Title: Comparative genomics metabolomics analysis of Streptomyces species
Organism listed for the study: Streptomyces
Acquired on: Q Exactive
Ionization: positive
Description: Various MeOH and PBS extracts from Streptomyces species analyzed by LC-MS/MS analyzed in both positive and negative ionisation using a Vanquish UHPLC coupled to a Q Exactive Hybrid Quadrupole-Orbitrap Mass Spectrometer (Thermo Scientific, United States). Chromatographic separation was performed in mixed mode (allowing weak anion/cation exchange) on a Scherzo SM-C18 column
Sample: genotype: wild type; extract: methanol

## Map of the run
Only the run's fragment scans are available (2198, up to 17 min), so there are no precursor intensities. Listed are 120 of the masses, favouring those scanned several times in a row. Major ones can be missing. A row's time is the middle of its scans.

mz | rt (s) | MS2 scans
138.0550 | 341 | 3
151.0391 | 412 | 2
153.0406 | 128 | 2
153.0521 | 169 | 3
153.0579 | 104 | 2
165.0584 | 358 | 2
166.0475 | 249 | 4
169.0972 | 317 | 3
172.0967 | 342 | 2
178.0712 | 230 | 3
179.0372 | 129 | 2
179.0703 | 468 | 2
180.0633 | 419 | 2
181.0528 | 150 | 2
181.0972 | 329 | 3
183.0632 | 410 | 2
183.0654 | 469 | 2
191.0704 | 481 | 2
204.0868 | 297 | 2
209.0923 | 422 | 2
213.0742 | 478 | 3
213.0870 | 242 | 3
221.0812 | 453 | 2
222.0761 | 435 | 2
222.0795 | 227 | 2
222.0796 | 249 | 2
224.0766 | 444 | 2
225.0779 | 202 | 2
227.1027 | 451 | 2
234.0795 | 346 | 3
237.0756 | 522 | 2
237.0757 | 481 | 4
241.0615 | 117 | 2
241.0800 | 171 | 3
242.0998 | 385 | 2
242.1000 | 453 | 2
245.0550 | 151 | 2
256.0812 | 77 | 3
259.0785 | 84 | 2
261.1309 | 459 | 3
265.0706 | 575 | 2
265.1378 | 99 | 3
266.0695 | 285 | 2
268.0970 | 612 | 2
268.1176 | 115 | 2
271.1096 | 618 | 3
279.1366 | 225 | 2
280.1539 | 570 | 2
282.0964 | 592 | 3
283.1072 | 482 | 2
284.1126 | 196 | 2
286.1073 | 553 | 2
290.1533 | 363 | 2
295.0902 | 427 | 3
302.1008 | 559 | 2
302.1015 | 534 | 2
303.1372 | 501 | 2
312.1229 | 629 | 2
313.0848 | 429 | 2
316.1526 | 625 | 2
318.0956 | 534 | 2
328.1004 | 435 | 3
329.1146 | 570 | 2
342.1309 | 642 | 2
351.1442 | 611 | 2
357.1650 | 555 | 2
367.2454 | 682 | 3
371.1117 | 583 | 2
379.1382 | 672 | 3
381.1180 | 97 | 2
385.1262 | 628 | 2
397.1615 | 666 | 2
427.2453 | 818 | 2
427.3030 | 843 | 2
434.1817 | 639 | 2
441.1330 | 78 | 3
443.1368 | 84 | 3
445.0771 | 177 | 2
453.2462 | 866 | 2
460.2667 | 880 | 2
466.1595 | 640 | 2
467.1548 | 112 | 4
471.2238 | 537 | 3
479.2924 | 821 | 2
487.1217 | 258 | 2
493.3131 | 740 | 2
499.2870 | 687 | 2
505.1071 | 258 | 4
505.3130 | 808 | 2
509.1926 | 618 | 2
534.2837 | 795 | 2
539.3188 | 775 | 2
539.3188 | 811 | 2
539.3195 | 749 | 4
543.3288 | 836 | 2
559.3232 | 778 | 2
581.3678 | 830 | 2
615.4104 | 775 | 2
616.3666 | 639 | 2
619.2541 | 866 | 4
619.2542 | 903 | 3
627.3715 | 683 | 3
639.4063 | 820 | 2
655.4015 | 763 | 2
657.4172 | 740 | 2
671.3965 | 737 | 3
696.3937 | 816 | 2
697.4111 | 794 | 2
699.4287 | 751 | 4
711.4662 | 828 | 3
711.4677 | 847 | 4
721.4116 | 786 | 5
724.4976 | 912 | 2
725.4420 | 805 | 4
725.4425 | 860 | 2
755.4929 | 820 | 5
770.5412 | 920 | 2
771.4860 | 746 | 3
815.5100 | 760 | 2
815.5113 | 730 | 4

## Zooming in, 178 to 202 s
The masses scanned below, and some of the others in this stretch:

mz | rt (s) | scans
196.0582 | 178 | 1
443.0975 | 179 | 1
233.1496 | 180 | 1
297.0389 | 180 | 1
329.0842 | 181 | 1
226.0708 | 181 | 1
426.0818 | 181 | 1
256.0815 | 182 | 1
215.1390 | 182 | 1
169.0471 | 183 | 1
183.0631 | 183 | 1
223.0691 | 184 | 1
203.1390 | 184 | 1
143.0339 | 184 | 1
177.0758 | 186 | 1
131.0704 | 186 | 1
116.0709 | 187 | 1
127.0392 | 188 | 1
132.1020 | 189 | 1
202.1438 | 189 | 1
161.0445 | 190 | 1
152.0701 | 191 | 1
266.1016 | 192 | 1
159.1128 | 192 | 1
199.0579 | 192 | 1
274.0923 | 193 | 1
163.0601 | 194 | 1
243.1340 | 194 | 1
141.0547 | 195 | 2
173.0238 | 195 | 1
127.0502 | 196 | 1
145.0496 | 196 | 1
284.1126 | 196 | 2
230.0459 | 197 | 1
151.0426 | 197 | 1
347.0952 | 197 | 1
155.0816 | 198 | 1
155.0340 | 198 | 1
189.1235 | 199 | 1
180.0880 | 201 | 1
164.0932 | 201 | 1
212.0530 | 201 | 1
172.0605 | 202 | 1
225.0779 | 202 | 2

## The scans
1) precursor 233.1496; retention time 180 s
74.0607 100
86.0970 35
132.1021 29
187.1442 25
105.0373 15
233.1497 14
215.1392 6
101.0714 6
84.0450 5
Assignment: Ion C10H21N2O4+, likely [M+H]+ of C10H20N2O4; structure open.
Peak assignments:
  74.0607: C3H8NO+
  84.0450: C4H6NO+
  86.0970: C5H12N+
  101.0714: C4H9N2O+
  132.1021: C6H14NO2+
  187.1442: C9H19N2O2+
  215.1392: C10H19N2O3+
  233.1497: C10H21N2O4+ (precursor)

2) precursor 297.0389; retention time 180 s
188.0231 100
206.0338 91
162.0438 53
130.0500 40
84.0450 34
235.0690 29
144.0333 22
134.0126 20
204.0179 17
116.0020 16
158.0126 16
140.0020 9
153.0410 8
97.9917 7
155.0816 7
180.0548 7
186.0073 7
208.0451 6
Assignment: Fragments with one fitting formula: 155.0816 C7H11N2O2+, 130.0500 C5H8NO3+, 84.0450 C4H6NO+. Formula: undetermined. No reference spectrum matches.

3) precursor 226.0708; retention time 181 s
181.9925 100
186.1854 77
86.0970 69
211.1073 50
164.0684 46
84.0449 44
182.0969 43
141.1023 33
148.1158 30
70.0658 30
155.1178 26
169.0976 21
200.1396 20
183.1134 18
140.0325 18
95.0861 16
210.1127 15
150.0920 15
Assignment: Best ion formula, uncertain: C10H12NO5+. The call may need more than this one scan. Some main peaks are unassigned, so the spectrum may be mixed.

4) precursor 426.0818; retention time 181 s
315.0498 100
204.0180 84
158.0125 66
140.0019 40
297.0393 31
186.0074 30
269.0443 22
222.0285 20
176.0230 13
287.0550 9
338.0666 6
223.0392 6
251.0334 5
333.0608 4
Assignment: Likely metal adduct ion.

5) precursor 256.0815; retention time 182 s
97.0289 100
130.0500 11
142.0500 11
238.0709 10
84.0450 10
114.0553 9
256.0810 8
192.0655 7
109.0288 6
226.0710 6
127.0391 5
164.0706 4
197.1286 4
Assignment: Composition C11H14NO6+; not identified further.
Peak assignments:
  84.0450: C4H6NO+
  97.0289: C5H5O2+
  109.0288: C6H5O2+
  114.0553: C5H8NO2+
  127.0391: C6H7O3+
  130.0500: C5H8NO3+
  142.0500: C6H8NO3+
  164.0706: C9H10NO2+
  192.0655: C10H10NO3+
  226.0710: C10H12NO5+
  238.0709: C11H12NO5+
  256.0810: C11H14NO6+ (precursor)

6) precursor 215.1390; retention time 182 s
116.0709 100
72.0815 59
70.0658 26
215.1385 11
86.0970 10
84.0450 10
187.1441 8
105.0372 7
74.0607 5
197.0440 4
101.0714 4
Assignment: [M+H]+ of C10H18N2O3; probably Valylproline, CC(C)C(N)C(=O)N1CCCC1C(=O)O or a near isomer.
Peak assignments:
  70.0658: C4H8N+
  72.0815: C4H10N+
  74.0607: C3H8NO+
  84.0450: C4H6NO+
  86.0970: C5H12N+
  101.0714: C4H9N2O+
  116.0709: C5H10NO2+
  187.1441: C9H19N2O2+
  215.1385: C10H19N2O3+ (precursor)

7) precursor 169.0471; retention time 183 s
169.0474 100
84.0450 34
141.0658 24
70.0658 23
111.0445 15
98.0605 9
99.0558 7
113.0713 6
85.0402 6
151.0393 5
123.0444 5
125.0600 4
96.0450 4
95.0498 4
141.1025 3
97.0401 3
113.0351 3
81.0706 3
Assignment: Fragments with one fitting formula: 113.0351 C4H5N2O2+, 99.0558 C4H7N2O+, 97.0401 C4H5N2O+, 96.0450 C5H6NO+. Formula: undetermined. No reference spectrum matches.

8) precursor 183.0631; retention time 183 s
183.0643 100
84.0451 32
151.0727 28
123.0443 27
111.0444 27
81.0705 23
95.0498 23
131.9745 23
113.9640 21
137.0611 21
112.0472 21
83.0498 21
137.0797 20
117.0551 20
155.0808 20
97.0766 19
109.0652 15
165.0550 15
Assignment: Fragments with one fitting formula: 117.0551 C5H9O3+, 111.0444 C6H7O2+, 83.0498 C5H7O+, 81.0705 C6H9+. Formula: undetermined. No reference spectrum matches.

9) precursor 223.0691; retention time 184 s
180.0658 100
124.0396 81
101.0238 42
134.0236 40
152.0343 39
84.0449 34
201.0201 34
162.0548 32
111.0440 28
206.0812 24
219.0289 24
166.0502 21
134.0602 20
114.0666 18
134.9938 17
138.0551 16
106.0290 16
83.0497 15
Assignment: Best ion formula, uncertain: C8H12N2NaO4+. This ion alone may not settle the call.
Peak assignments:
  83.0497: C5H7O+
  84.0449: C4H6NO+
  101.0238: C4H5O3+
  106.0290: C6H4NO+
  111.0440: C6H7O2+
  124.0396: C6H6NO2+
  134.0236: C7H4NO2+
  134.0602: C8H8NO+
  134.9938: C4H2NNaO3+•
  138.0551: C7H8NO2+
  152.0343: C7H6NO3+
  166.0502: C8H8NO3+

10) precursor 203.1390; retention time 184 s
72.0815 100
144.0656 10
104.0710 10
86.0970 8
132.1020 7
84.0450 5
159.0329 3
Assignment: Composition C9H19N2O3+; not identified further.
Peak assignments:
  72.0815: C4H10N+
  84.0450: C4H6NO+
  86.0970: C5H12N+
  104.0710: C4H10NO2+
  132.1020: C6H14NO2+
  144.0656: C6H10NO3+

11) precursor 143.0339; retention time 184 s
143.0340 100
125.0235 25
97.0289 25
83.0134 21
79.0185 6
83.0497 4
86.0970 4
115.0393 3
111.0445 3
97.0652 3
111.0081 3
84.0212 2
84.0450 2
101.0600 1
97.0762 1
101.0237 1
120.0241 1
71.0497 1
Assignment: C6H7O4+ fits the precursor's mass; [M+H]+ of C6H6O4. Structure not assigned.
Peak assignments:
  71.0497: C4H7O+
  79.0185: C5H3O+
  83.0134: C4H3O2+
  97.0289: C5H5O2+
  101.0237: C4H5O3+
  111.0081: C5H3O3+
  115.0393: C5H7O3+
  125.0235: C6H5O3+
  143.0340: C6H7O4+ (precursor)

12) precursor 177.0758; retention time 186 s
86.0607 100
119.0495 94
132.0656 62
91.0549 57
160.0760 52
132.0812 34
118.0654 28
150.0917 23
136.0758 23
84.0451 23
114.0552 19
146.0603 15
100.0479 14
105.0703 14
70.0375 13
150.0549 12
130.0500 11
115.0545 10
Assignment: Best ion formula, uncertain: C7H13O5+. This ion alone may not settle the call. Some main peaks are unassigned, so the spectrum may be mixed.

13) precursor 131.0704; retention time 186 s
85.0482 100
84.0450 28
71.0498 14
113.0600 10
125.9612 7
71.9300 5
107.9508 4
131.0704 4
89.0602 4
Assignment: Ion C6H11O3+, likely [M+H]+ of C6H10O3; structure open. Some main peaks are unassigned, so the spectrum may be mixed.

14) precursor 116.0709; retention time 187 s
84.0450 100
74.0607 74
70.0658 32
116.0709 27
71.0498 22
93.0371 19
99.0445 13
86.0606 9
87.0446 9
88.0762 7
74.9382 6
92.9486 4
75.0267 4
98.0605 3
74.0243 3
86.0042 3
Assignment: Composition C5H10NO2+; not identified further.
Peak assignments:
  70.0658: C4H8N+
  71.0498: C4H7O+
  74.0607: C3H8NO+
  84.0450: C4H6NO+
  86.0606: C4H8NO+
  87.0446: C4H7O2+
  88.0762: C4H10NO+
  99.0445: C5H7O2+
  116.0709: C5H10NO2+ (precursor)

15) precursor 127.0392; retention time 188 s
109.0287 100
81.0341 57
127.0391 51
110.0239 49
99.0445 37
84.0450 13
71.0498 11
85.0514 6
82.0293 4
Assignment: Composition C6H7O3+; not identified further.
Peak assignments:
  71.0498: C4H7O+
  81.0341: C5H5O+
  99.0445: C5H7O2+
  109.0287: C6H5O2+
  127.0391: C6H7O3+ (precursor)

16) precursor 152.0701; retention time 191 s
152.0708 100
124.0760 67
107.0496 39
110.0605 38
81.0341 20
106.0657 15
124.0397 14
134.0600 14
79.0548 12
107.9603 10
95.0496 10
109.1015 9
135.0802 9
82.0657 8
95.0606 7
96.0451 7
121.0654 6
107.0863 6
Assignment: Composition C8H10NO2+; not identified further.
Peak assignments:
  79.0548: C6H7+
  81.0341: C5H5O+
  82.0657: C5H8N+
  95.0496: C6H7O+
  96.0451: C5H6NO+
  106.0657: C7H8N+
  107.0496: C7H7O+
  110.0605: C6H8NO+
  124.0397: C6H6NO2+
  124.0760: C7H10NO+
  134.0600: C8H8NO+
  152.0708: C8H10NO2+ (precursor)

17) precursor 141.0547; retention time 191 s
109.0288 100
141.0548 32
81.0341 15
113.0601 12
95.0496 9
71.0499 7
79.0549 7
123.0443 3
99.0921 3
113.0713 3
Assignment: Composition C7H9O3+; not identified further.
Peak assignments:
  71.0499: C4H7O+
  79.0549: C6H7+
  81.0341: C5H5O+
  95.0496: C6H7O+
  109.0288: C6H5O2+
  113.0601: C6H9O2+
  141.0548: C7H9O3+ (precursor)

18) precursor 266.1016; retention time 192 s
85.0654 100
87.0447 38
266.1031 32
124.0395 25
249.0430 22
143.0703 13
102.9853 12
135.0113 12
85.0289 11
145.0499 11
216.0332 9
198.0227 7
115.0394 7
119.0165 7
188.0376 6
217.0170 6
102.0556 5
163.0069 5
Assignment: Tentative formulas, best first: C13H16NO5+ 0.82. If right, neutral C13H15NO5, [M+H]+. Under C13H16NO5+: assigned product ions: 145.0499 C6H9O4+, 143.0703 C7H11O3+, 124.0395 C6H6NO2+, 115.0394 C5H7O3+, 102.0556 C4H8NO2+, 87.0447 C4H7O2+, 85.0654 C5H9O+, 85.0289 C4H5O2+. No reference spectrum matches.

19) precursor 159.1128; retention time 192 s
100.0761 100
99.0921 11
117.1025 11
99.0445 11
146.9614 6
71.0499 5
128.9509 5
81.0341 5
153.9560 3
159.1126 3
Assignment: [M+H]+ of C7H14N2O2, probably N-(3-acetamidopropyl)acetamide, CC(=O)NCCCNC(C)=O. Class: Carboxylic acids and derivatives.
Peak assignments:
  71.0499: C4H7O+
  81.0341: C5H5O+
  99.0445: C5H7O2+
  99.0921: C5H11N2+
  100.0761: C5H10NO+
  117.1025: C5H13N2O+
  159.1126: C7H15N2O2+ (precursor)
Chance of each structure for C7H14N2O2 [M+H]+:
  N-(3-acetamidopropyl)acetamide, CC(=O)NCCCNC(C)=O (0.70)
  not listed (0.30)

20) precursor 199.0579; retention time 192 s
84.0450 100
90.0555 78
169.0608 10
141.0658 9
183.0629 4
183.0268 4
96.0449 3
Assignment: Best ion formula, uncertain: C7H12NaO5+. This ion alone may not settle the call. Some main peaks are unassigned, so the spectrum may be mixed.

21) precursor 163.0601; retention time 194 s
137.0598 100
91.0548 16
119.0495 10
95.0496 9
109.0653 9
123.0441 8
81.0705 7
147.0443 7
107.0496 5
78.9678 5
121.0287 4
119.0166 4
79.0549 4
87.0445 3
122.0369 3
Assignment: Composition C6H11O5+; not identified further. A better scan would help confirm this. Some main peaks are unassigned, so the spectrum may be mixed.

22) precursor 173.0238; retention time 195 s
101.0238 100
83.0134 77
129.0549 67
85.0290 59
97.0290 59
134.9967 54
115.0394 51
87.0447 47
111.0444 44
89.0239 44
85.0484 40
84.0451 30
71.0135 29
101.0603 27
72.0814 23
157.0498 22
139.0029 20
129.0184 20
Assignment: Fragments with one fitting formula: 111.0444 C6H7O2+, 97.0290 C5H5O2+, 84.0451 C4H6NO+. Formula: undetermined. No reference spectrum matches.

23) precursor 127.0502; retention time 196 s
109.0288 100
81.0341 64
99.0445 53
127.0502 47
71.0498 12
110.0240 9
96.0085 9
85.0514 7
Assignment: Ion C5H7N2O2+, likely [M+H]+ of C5H6N2O2; structure open.

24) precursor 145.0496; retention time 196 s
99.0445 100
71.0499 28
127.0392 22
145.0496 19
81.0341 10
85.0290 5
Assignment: Composition C6H9O4+; not identified further.
Peak assignments:
  71.0499: C4H7O+
  81.0341: C5H5O+
  85.0290: C4H5O2+
  99.0445: C5H7O2+
  127.0392: C6H7O3+
  145.0496: C6H9O4+ (precursor)

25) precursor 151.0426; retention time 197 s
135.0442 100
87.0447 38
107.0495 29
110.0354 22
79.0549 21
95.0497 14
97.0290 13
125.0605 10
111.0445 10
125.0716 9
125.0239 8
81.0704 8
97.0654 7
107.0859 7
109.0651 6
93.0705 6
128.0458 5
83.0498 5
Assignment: Fragments with one fitting formula: 87.0447 C4H7O2+. Formula: undetermined. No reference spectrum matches.

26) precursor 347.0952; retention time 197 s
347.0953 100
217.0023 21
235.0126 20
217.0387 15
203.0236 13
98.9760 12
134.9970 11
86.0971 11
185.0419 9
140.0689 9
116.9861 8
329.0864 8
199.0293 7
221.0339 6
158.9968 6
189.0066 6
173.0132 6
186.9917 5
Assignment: Precursor loses H2O to 329.0864, C6H10O5 to 185.0419. Fragments with one fitting formula: 86.0971 C5H12N+. Formula: undetermined. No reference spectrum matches.

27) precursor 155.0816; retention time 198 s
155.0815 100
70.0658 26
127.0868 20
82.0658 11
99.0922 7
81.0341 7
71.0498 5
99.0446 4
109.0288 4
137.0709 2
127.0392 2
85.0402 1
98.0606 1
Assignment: [M+H]+ of C7H10N2O2; probably Cyclo-prolylglycine, O=C1NCC(=O)N2CCCC12 or a near isomer.
Peak assignments:
  70.0658: C4H8N+
  71.0498: C4H7O+
  81.0341: C5H5O+
  82.0658: C5H8N+
  85.0402: C3H5N2O+
  98.0606: C5H8NO+
  99.0446: C5H7O2+
  99.0922: C5H11N2+
  109.0288: C6H5O2+
  127.0868: C6H11N2O+
  137.0709: C7H9N2O+
  155.0815: C7H11N2O2+ (precursor)

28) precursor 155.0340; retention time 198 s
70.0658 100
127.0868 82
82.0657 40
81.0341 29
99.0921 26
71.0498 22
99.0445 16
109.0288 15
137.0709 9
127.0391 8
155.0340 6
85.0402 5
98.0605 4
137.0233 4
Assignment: Precursor loses CH2O2 to 109.0288, C2H2O3 to 81.0341. Fragments with one fitting formula: 127.0391 C6H7O3+, 109.0288 C6H5O2+, 99.0445 C5H7O2+, 85.0402 C3H5N2O+, 81.0341 C5H5O+, 71.0498 C4H7O+. Formula: undetermined. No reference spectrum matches.

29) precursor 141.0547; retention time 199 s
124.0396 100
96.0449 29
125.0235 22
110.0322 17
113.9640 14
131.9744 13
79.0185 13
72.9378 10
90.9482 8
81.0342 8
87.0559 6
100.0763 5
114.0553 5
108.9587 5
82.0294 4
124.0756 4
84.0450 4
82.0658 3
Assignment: Ion C7H9O3+, likely [M+H]+ of C7H8O3; structure open. Some main peaks are unassigned, so the spectrum may be mixed.

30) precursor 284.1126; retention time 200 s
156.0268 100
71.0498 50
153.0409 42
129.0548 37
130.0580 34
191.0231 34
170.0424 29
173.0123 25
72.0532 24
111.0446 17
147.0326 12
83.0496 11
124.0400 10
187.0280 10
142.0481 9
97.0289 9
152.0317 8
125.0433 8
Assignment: Best ion formula, uncertain: C13H18NO6+. Some main peaks are unassigned, so the spectrum may be mixed.

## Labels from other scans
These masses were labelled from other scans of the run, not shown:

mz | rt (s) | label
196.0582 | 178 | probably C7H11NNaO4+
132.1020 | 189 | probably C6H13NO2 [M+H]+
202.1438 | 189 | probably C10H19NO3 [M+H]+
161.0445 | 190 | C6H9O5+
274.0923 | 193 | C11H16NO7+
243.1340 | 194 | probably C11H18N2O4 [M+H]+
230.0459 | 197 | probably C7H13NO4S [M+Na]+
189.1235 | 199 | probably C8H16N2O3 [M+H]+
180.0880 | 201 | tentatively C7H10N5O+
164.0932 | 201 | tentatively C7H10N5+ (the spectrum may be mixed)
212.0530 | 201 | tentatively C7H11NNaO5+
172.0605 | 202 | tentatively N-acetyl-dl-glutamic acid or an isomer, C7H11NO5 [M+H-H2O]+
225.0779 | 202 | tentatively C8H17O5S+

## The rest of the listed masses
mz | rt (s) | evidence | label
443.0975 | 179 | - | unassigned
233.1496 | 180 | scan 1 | probably C10H20N2O4 [M+H]+
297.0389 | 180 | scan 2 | unassigned
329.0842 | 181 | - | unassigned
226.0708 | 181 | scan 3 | tentatively C10H12NO5+ (the spectrum may be mixed)
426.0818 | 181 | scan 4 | probably a metal adduct ion
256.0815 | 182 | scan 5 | C11H14NO6+
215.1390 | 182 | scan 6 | likely Valylproline or an isomer, C10H18N2O3 [M+H]+
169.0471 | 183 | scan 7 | unassigned
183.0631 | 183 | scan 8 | unassigned
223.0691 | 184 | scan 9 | tentatively C8H12N2NaO4+
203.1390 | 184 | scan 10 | C9H19N2O3+
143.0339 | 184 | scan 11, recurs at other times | probably C6H6O4 [M+H]+ (perhaps background, or a peak's tail)
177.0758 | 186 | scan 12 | tentatively C7H13O5+ (the spectrum may be mixed)
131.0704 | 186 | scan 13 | probably C6H10O3 [M+H]+ (the spectrum may be mixed)
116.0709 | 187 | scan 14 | C5H10NO2+
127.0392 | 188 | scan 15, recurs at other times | C6H7O3+ (perhaps background, or a peak's tail)
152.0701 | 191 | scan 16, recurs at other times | C8H10NO2+ (perhaps background, or a peak's tail)
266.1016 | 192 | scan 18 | unassigned
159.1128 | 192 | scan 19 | likely N-(3-acetamidopropyl)acetamide, C7H14N2O2 [M+H]+
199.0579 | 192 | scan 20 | tentatively C7H12NaO5+ (the spectrum may be mixed)
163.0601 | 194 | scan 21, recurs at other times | probably C6H11O5+ (the spectrum may be mixed) (perhaps background, or a peak's tail)
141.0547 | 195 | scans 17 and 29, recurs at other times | probably C7H8O3 [M+H]+ (the spectrum may be mixed) (perhaps background, or a peak's tail)
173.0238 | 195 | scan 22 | unassigned
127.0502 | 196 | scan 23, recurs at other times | probably C5H6N2O2 [M+H]+ (perhaps background, or a peak's tail)
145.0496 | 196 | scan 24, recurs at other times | C6H9O4+ (perhaps background, or a peak's tail)
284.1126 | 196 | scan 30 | tentatively C13H18NO6+ (the spectrum may be mixed)
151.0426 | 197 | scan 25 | unassigned
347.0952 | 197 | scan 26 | unassigned
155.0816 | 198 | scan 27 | likely Cyclo-prolylglycine or an isomer, C7H10N2O2 [M+H]+
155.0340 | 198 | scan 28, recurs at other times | unassigned (perhaps background, or a peak's tail)